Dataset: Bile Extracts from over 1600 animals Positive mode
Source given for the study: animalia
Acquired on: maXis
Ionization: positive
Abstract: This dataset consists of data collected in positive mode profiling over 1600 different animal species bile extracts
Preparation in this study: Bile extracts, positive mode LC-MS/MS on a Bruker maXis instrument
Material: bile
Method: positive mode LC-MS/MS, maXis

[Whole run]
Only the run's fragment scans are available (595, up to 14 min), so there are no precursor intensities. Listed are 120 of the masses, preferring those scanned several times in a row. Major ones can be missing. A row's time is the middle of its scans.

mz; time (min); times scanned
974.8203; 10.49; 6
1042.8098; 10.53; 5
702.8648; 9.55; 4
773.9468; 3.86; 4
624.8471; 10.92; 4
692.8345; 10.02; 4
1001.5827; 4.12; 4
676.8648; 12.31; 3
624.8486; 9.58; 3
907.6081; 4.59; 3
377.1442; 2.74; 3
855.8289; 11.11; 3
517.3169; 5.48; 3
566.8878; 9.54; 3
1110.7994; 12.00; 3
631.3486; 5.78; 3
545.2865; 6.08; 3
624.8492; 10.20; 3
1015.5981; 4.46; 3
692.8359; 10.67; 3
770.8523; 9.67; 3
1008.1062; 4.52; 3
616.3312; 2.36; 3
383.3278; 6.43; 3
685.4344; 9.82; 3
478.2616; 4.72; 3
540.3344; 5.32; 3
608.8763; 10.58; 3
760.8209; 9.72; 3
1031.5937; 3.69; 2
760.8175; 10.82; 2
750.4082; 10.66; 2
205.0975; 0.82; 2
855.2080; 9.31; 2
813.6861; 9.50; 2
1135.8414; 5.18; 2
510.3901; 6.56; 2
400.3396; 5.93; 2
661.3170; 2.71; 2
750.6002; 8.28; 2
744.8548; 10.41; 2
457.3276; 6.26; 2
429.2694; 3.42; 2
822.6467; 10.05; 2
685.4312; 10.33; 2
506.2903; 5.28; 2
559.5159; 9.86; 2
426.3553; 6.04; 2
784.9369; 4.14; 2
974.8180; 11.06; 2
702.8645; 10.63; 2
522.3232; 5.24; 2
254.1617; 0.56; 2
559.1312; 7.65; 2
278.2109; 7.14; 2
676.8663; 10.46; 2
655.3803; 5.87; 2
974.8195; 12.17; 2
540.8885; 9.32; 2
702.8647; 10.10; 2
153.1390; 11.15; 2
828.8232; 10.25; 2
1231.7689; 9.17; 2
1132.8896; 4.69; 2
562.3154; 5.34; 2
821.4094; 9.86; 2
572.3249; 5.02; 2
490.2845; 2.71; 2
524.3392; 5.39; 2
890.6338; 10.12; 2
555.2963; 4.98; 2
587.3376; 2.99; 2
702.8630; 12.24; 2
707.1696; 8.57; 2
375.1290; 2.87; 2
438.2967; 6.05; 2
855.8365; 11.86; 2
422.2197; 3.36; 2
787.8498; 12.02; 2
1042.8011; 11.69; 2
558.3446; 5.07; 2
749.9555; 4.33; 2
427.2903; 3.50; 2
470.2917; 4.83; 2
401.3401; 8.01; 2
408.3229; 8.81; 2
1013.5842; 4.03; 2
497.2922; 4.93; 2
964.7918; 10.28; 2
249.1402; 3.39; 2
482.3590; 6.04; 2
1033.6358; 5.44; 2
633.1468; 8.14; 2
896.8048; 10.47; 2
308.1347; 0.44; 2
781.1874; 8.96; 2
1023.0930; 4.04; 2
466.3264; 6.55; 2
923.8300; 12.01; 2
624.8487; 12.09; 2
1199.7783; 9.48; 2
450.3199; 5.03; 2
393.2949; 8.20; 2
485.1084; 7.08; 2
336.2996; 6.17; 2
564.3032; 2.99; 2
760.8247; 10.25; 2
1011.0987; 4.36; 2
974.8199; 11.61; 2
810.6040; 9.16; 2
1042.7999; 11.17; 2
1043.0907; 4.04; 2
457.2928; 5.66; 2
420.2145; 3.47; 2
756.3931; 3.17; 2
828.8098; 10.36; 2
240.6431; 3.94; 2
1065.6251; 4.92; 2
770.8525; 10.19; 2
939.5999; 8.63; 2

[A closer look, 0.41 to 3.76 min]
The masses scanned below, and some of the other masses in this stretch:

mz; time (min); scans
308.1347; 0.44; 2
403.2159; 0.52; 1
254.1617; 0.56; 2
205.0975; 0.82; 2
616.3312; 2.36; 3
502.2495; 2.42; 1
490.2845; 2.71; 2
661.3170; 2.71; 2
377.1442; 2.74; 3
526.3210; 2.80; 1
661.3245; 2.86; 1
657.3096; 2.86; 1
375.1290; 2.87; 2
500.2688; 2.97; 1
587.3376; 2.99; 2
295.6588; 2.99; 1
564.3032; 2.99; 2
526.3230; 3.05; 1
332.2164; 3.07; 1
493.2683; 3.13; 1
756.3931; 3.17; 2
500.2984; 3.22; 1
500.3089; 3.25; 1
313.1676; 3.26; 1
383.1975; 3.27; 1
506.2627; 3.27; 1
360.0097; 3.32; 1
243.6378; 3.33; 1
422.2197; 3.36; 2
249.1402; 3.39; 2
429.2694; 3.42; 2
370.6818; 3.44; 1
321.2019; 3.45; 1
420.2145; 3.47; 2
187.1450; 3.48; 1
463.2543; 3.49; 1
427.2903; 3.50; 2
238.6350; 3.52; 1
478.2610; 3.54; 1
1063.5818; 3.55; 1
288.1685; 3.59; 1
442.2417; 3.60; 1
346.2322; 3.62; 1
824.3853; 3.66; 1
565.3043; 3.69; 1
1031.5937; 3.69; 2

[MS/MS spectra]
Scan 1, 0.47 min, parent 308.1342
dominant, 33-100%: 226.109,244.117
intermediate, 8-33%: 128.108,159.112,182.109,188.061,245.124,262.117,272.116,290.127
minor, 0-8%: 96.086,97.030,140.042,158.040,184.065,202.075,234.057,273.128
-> Tentative composition C12H22NO8+.
Peaks: 244.117 = C11H18NO5+ (CH2O2 + H2O lost); 226.109 = C11H16NO4+; 128.108 = C7H14NO+

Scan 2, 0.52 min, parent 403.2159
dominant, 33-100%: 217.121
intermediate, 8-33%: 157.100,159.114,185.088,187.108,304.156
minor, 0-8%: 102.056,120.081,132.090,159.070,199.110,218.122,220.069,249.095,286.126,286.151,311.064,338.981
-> Fragments with one fitting formula: 120.081 C8H10N+, 102.056 C4H8NO2+. No confident formula. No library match.

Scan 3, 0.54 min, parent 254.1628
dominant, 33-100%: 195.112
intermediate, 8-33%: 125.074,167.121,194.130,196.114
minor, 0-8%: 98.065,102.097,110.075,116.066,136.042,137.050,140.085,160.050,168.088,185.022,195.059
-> Tentative composition C11H20N5O2+. This scan alone may not settle the call.
Structure candidates for C11H19N5O2 [M+H]+, most likely first: Verpacamide A, NC(N)=NCCCC1NC(=O)C2CCCN2C1=O 39%; none of these 61%
Peaks: 195.112 = C10H15N2O2+ (CH5N3 lost); 194.130 = C10H16N3O+ (CH4N2O lost)

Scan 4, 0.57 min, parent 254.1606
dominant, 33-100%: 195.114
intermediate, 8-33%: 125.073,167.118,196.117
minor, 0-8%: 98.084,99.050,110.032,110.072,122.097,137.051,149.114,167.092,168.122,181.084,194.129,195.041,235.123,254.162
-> [M+H]+ of C11H19N5O2; a weak lead is Verpacamide A, NC(N)=NCCCC1NC(=O)C2CCCN2C1=O or something close to it. Class: Carboxylic acids and derivatives.
Peaks: 254.162 = C11H20N5O2+ precursor; 195.114 = C10H15N2O2+ (CH5N3 lost); 194.129 = C10H16N3O+ (CH4N2O lost); 167.118 = C9H15N2O+ (C2H5N3O lost); 122.097 = C8H12N+

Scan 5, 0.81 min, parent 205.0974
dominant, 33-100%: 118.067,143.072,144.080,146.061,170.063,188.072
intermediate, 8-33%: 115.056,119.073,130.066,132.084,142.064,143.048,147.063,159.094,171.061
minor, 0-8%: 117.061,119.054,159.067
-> Tentative composition C11H13N2O2+. This scan alone may not settle the call.

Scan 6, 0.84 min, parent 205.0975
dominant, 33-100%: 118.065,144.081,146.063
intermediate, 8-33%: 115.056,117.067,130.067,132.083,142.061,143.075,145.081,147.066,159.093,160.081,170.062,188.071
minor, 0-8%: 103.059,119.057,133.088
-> Tentative composition C11H13N2O2+. This scan alone may not settle the call. Some main peaks are unassigned, so the spectrum may be mixed.

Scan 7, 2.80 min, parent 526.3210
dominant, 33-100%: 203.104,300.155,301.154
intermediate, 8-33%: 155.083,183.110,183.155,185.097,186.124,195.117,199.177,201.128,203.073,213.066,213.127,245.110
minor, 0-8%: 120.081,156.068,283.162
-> Tentative composition C25H44N5O7+. This scan alone may not settle the call.
Peaks: 301.154 = C14H23NO6+•; 300.155 = C13H22N3O5+; 283.162 = C9H23N4O6+; 245.110 = C5H17N4O7+; 213.127 = C15H17O+; 213.066 = C12H9N2O2+; 203.104 = C8H15N2O4+; 203.073 = C15H9N+•; 201.128 = C14H17O+; 195.117 = C15H15+; 186.124 = C8H16N3O2+; 185.097 = C13H13O+; 183.110 = C4H15N4O4+; 120.081 = C8H10N+

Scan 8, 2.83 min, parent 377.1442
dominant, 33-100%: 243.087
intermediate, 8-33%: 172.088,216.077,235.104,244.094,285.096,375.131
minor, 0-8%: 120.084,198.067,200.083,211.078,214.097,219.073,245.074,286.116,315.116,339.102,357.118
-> [M+H]+ of C17H20N4O6; best candidate, uncertain: Riboflavin, Cc1cc2nc3c(=O)[nH]c(=O)nc-3n(CC(O)C(O)C(O)CO)c2cc1C. Class: Pteridines and derivatives.
Structure candidates for C17H20N4O6 [M+H]+, most likely first: Riboflavin, Cc1cc2nc3c(=O)[nH]c(=O)nc-3n(CC(O)C(O)C(O)CO)c2cc1C 64%; Cc1cc2nc3[nH]c(=O)n(CC(O)C(O)C(O)CO)c(=O)c3nc2cc1C 11%; Cc1cc2nc(-c3nnco3)c(=O)n(CC(O)C(O)C(O)CO)c2cc1C 6%; Cc1cccc2c1nc1c(=O)n(C)c(=O)nc-1n2CC(O)C(O)C(O)CO 5%; none of these 14%
Peaks: 244.094 = C9H14N3O5+; 235.104 = C7H15N4O5+; 219.073 = C6H11N4O5+; 216.077 = C11H10N3O2+; 214.097 = C12H12N3O+; 198.067 = C11H8N3O+; 172.088 = C10H10N3+

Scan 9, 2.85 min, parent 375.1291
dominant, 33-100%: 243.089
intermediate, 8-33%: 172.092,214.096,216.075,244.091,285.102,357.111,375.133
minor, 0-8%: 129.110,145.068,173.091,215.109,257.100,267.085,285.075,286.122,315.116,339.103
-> Tentative composition C17H19N4O6+.
Structure candidates for C17H18N4O6 [M+H]+, most likely first: 1-(a-ribofuranosyl)-lumichrome, Cc1cc2nc3c(=O)[nH]c(=O)n(C4OC(CO)C(O)C4O)c3nc2cc1C 21%; Vitamin B2 aldehyde, Cc1cc2nc3c(=O)[nH]c(=O)nc-3n(CC(O)C(O)C(O)C=O)c2cc1C 9%; Cc1cc2nc3c(=O)n(C4OC(CO)C(O)C4O)c(=O)nc-3[nH]c2cc1C (in silico) 3%; none of these 67%
Peaks: 375.133 = C17H19N4O6+ precursor; 243.089 = C12H11N4O2+; 216.075 = C8H12N2O5+•

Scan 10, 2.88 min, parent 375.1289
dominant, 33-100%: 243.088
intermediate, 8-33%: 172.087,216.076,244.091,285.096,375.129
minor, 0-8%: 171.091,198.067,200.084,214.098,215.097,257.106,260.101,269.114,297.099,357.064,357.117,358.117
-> C17H19N4O6+; most likely C17H18N4O6 as [M+H]+. No structure assigned. Class: Pteridines and derivatives.
Structure candidates for C17H18N4O6 [M+H]+, most likely first: Cc1cc2nc3c(=O)[nH]c(=O)nc-3n(CC(O)C(O)C(=O)CO)c2cc1C 27%; Cc1cc2nc3c(=O)[nH]c(=O)nc-3n(CC3OC(O)C(O)C3O)c2cc1C 6%; none of these 67%
Peaks: 375.129 = C17H19N4O6+ precursor; 285.096 = C11H15N3O6+•; 243.088 = C12H11N4O2+; 216.076 = C11H10N3O2+; 214.098 = C12H12N3O+; 172.087 = C10H10N3+

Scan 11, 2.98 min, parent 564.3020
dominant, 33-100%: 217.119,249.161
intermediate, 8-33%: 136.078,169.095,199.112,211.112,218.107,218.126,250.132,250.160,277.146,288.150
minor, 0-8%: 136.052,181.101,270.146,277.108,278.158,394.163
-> Tentative composition C27H42N5O8+.
Structure candidates for C27H41N5O8 [M+H]+, most likely first: CC(C)CC(NC(=O)C(Cc1ccc(O)cc1)NC(=O)C(C)N)C(=O)N1CCCC1C(=O)NC(C(=O)O)C(C)O 23%; none of these 77%
Peaks: 394.163 = C18H24N3O7+; 270.146 = C12H20N3O4+; 250.160 = C18H20N+; 249.161 = C14H21N2O2+; 217.119 = C9H17N2O4+; 211.112 = C15H15O+; 199.112 = C14H15O+; 181.101 = C14H13+

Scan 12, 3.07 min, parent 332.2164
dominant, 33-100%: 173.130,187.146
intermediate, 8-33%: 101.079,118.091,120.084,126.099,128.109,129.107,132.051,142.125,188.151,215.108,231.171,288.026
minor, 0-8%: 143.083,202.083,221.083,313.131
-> Tentative composition C15H30N3O5+.

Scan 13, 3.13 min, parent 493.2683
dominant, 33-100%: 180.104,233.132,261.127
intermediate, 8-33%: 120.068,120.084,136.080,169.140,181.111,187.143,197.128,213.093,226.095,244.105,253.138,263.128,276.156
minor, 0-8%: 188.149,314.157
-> No confident formula. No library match.

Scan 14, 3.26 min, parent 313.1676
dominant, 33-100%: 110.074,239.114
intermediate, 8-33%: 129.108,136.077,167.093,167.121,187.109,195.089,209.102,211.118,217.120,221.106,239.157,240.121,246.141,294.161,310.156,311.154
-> Fragments with one fitting formula: 136.077 C8H10NO+. No confident formula. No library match.

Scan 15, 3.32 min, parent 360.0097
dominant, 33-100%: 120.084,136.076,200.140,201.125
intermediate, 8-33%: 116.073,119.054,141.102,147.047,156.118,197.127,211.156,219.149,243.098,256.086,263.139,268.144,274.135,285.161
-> No confident formula. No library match.

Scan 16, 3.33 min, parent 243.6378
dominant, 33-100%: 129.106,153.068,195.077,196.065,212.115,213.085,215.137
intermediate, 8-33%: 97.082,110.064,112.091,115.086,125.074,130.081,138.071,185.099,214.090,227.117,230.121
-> No confident formula. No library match.

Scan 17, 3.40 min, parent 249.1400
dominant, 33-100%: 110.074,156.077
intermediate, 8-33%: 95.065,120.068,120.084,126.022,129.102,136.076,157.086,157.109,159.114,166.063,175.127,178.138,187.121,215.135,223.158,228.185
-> No confident formula. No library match.

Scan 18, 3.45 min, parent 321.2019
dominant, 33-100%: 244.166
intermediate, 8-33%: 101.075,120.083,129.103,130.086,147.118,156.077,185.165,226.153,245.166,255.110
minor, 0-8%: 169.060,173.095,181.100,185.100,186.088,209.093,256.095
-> Fragments with one fitting formula: 147.118 C11H15+. Formula candidates: C14H29N2O6+, score 0.08. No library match.

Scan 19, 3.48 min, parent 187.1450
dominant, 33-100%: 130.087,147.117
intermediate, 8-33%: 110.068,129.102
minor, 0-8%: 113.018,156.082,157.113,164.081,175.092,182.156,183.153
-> Fragments with one fitting formula: 130.087 C6H12NO2+. No confident formula. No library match.

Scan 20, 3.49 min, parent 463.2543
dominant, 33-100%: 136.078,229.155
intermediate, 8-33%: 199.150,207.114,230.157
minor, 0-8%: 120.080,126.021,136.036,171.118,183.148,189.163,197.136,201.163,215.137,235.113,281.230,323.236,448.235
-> C23H35N4O6+; most likely C23H34N4O6 as [M+H]+. No structure assigned.
Peaks: 229.155 = C11H21N2O3+; 207.114 = C11H15N2O2+; 120.080 = C8H10N+

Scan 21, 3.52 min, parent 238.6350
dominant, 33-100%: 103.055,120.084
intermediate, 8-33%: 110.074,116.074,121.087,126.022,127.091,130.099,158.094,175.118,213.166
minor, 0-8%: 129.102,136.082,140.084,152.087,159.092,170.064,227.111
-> No confident formula. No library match.

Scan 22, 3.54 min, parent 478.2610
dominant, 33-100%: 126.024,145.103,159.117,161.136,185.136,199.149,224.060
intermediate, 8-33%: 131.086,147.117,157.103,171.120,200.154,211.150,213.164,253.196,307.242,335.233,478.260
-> C26H40NO5S+; most likely C26H43NO7S as [M+H-2H2O]+. No structure assigned. Class: Steroids and steroid derivatives.
Structure candidates for C26H43NO7S [M+H-2H2O]+, most likely first: CC(CC(O)C(=O)NCCS(=O)(=O)O)C1C=CC2C3C(O)CC4CC(O)CCC4(C)C3CCC12C (in silico) 10%; none of these 90%
Peaks: 478.260 = C26H40NO5S+ precursor; 307.242 = C23H31+; 253.196 = C19H25+; 224.060 = C7H14NO5S+; 213.164 = C16H21+; 211.150 = C16H19+; 199.149 = C15H19+; 185.136 = C11H21S+; 171.120 = C10H19S+; 161.136 = C9H21S+; 159.117 = C12H15+; 147.117 = C11H15+; 131.086 = C10H11+

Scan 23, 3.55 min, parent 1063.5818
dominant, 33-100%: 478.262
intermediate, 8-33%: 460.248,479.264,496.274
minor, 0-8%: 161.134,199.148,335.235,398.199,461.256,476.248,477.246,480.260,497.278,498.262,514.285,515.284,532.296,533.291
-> C52H91N2O16S2+; most likely C26H45NO8S as [2M+H]+. No structure assigned. Another ion of the same compound would help confirm this.
Peaks: 460.248 = C29H34NO4+

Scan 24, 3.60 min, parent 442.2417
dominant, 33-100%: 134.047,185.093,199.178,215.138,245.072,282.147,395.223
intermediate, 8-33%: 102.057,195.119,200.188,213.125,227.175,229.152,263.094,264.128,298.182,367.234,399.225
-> No confident formula. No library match.

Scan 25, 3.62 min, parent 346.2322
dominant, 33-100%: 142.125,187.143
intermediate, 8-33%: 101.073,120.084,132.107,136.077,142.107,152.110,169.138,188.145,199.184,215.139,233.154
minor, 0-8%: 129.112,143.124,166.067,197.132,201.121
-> Tentative composition C16H32N3O5+.
Structure candidates for C16H31N3O5 [M+H]+, most likely first: Thr-Ile-Ile, CCC(C)C(NC(=O)C(NC(=O)C(N)C(C)O)C(C)CC)C(=O)O 23%; Thr-Leu-Ile, CCC(C)C(NC(=O)C(CC(C)C)NC(=O)C(N)C(C)O)C(=O)O 8%; Thr-Ile-Leu, CCC(C)C(NC(=O)C(N)C(C)O)C(=O)NC(CC(C)C)C(=O)O 7%; Thr-Leu-Leu, CC(C)CC(NC(=O)C(CC(C)C)NC(=O)C(N)C(C)O)C(=O)O 5%; none of these 57%
Peaks: 233.154 = C15H21O2+; 215.139 = C10H19N2O3+; 197.132 = C15H17+; 187.143 = C9H19N2O2+; 136.077 = C8H10NO+

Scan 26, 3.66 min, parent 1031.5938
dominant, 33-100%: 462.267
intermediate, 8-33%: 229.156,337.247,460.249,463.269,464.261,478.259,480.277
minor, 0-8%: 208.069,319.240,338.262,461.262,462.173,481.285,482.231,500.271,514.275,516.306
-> Tentative composition C52H91N2O14S2+. This scan alone may not settle the call.
Peaks: 514.275 = C36H36NO2+; 460.249 = C29H34NO4+; 337.247 = C19H33N2O3+; 229.156 = C11H21N2O3+

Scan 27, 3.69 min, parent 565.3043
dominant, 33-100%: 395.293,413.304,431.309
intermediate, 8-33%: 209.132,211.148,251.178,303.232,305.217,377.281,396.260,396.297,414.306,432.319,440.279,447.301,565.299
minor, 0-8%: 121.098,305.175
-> Tentative composition C27H49O10S+. This scan alone may not settle the call. Some main peaks are unassigned, so the spectrum may be mixed.

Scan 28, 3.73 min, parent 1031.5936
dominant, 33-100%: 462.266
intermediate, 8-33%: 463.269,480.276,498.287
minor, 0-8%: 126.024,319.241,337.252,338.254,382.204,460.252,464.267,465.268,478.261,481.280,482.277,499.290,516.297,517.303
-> Ion formula C52H91N2O14S2+; adduct and structure open. Class: Steroids and steroid derivatives.

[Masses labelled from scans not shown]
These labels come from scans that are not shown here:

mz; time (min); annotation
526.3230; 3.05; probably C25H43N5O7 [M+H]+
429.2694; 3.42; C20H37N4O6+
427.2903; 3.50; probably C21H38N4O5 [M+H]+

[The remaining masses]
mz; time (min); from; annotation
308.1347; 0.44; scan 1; tentatively C12H22NO8+
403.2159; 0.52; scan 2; unknown
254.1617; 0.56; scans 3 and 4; tentatively Verpacamide A or an isomer, C11H19N5O2 [M+H]+
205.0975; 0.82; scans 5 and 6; tentatively C11H13N2O2+
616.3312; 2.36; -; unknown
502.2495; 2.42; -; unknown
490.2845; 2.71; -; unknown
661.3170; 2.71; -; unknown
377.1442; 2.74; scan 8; tentatively Riboflavin, C17H20N4O6 [M+H]+
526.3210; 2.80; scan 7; tentatively C25H44N5O7+
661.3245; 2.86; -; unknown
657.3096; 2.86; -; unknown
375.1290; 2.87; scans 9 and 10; probably C17H18N4O6 [M+H]+
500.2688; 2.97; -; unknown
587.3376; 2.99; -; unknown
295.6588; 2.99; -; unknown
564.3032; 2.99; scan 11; tentatively C27H42N5O8+
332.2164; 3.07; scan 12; tentatively C15H30N3O5+
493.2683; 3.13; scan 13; unknown
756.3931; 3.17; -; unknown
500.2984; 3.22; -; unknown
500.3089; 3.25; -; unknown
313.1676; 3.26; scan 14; unknown
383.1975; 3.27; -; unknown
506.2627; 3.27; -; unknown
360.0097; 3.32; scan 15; unknown
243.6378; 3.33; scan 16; unknown
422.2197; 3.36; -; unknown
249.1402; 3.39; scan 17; unknown
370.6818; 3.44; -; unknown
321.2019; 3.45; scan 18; unknown
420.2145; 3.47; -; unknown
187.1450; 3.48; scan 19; unknown
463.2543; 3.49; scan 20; probably C23H34N4O6 [M+H]+
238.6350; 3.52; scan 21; unknown
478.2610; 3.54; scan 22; probably C26H43NO7S [M+H-2H2O]+
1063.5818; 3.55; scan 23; probably C26H45NO8S [2M+H]+
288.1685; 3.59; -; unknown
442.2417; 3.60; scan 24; unknown
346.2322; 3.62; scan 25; tentatively C16H32N3O5+
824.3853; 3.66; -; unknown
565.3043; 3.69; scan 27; tentatively C27H49O10S+ (the spectrum may be mixed)
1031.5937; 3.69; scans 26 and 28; tentatively C52H91N2O14S2+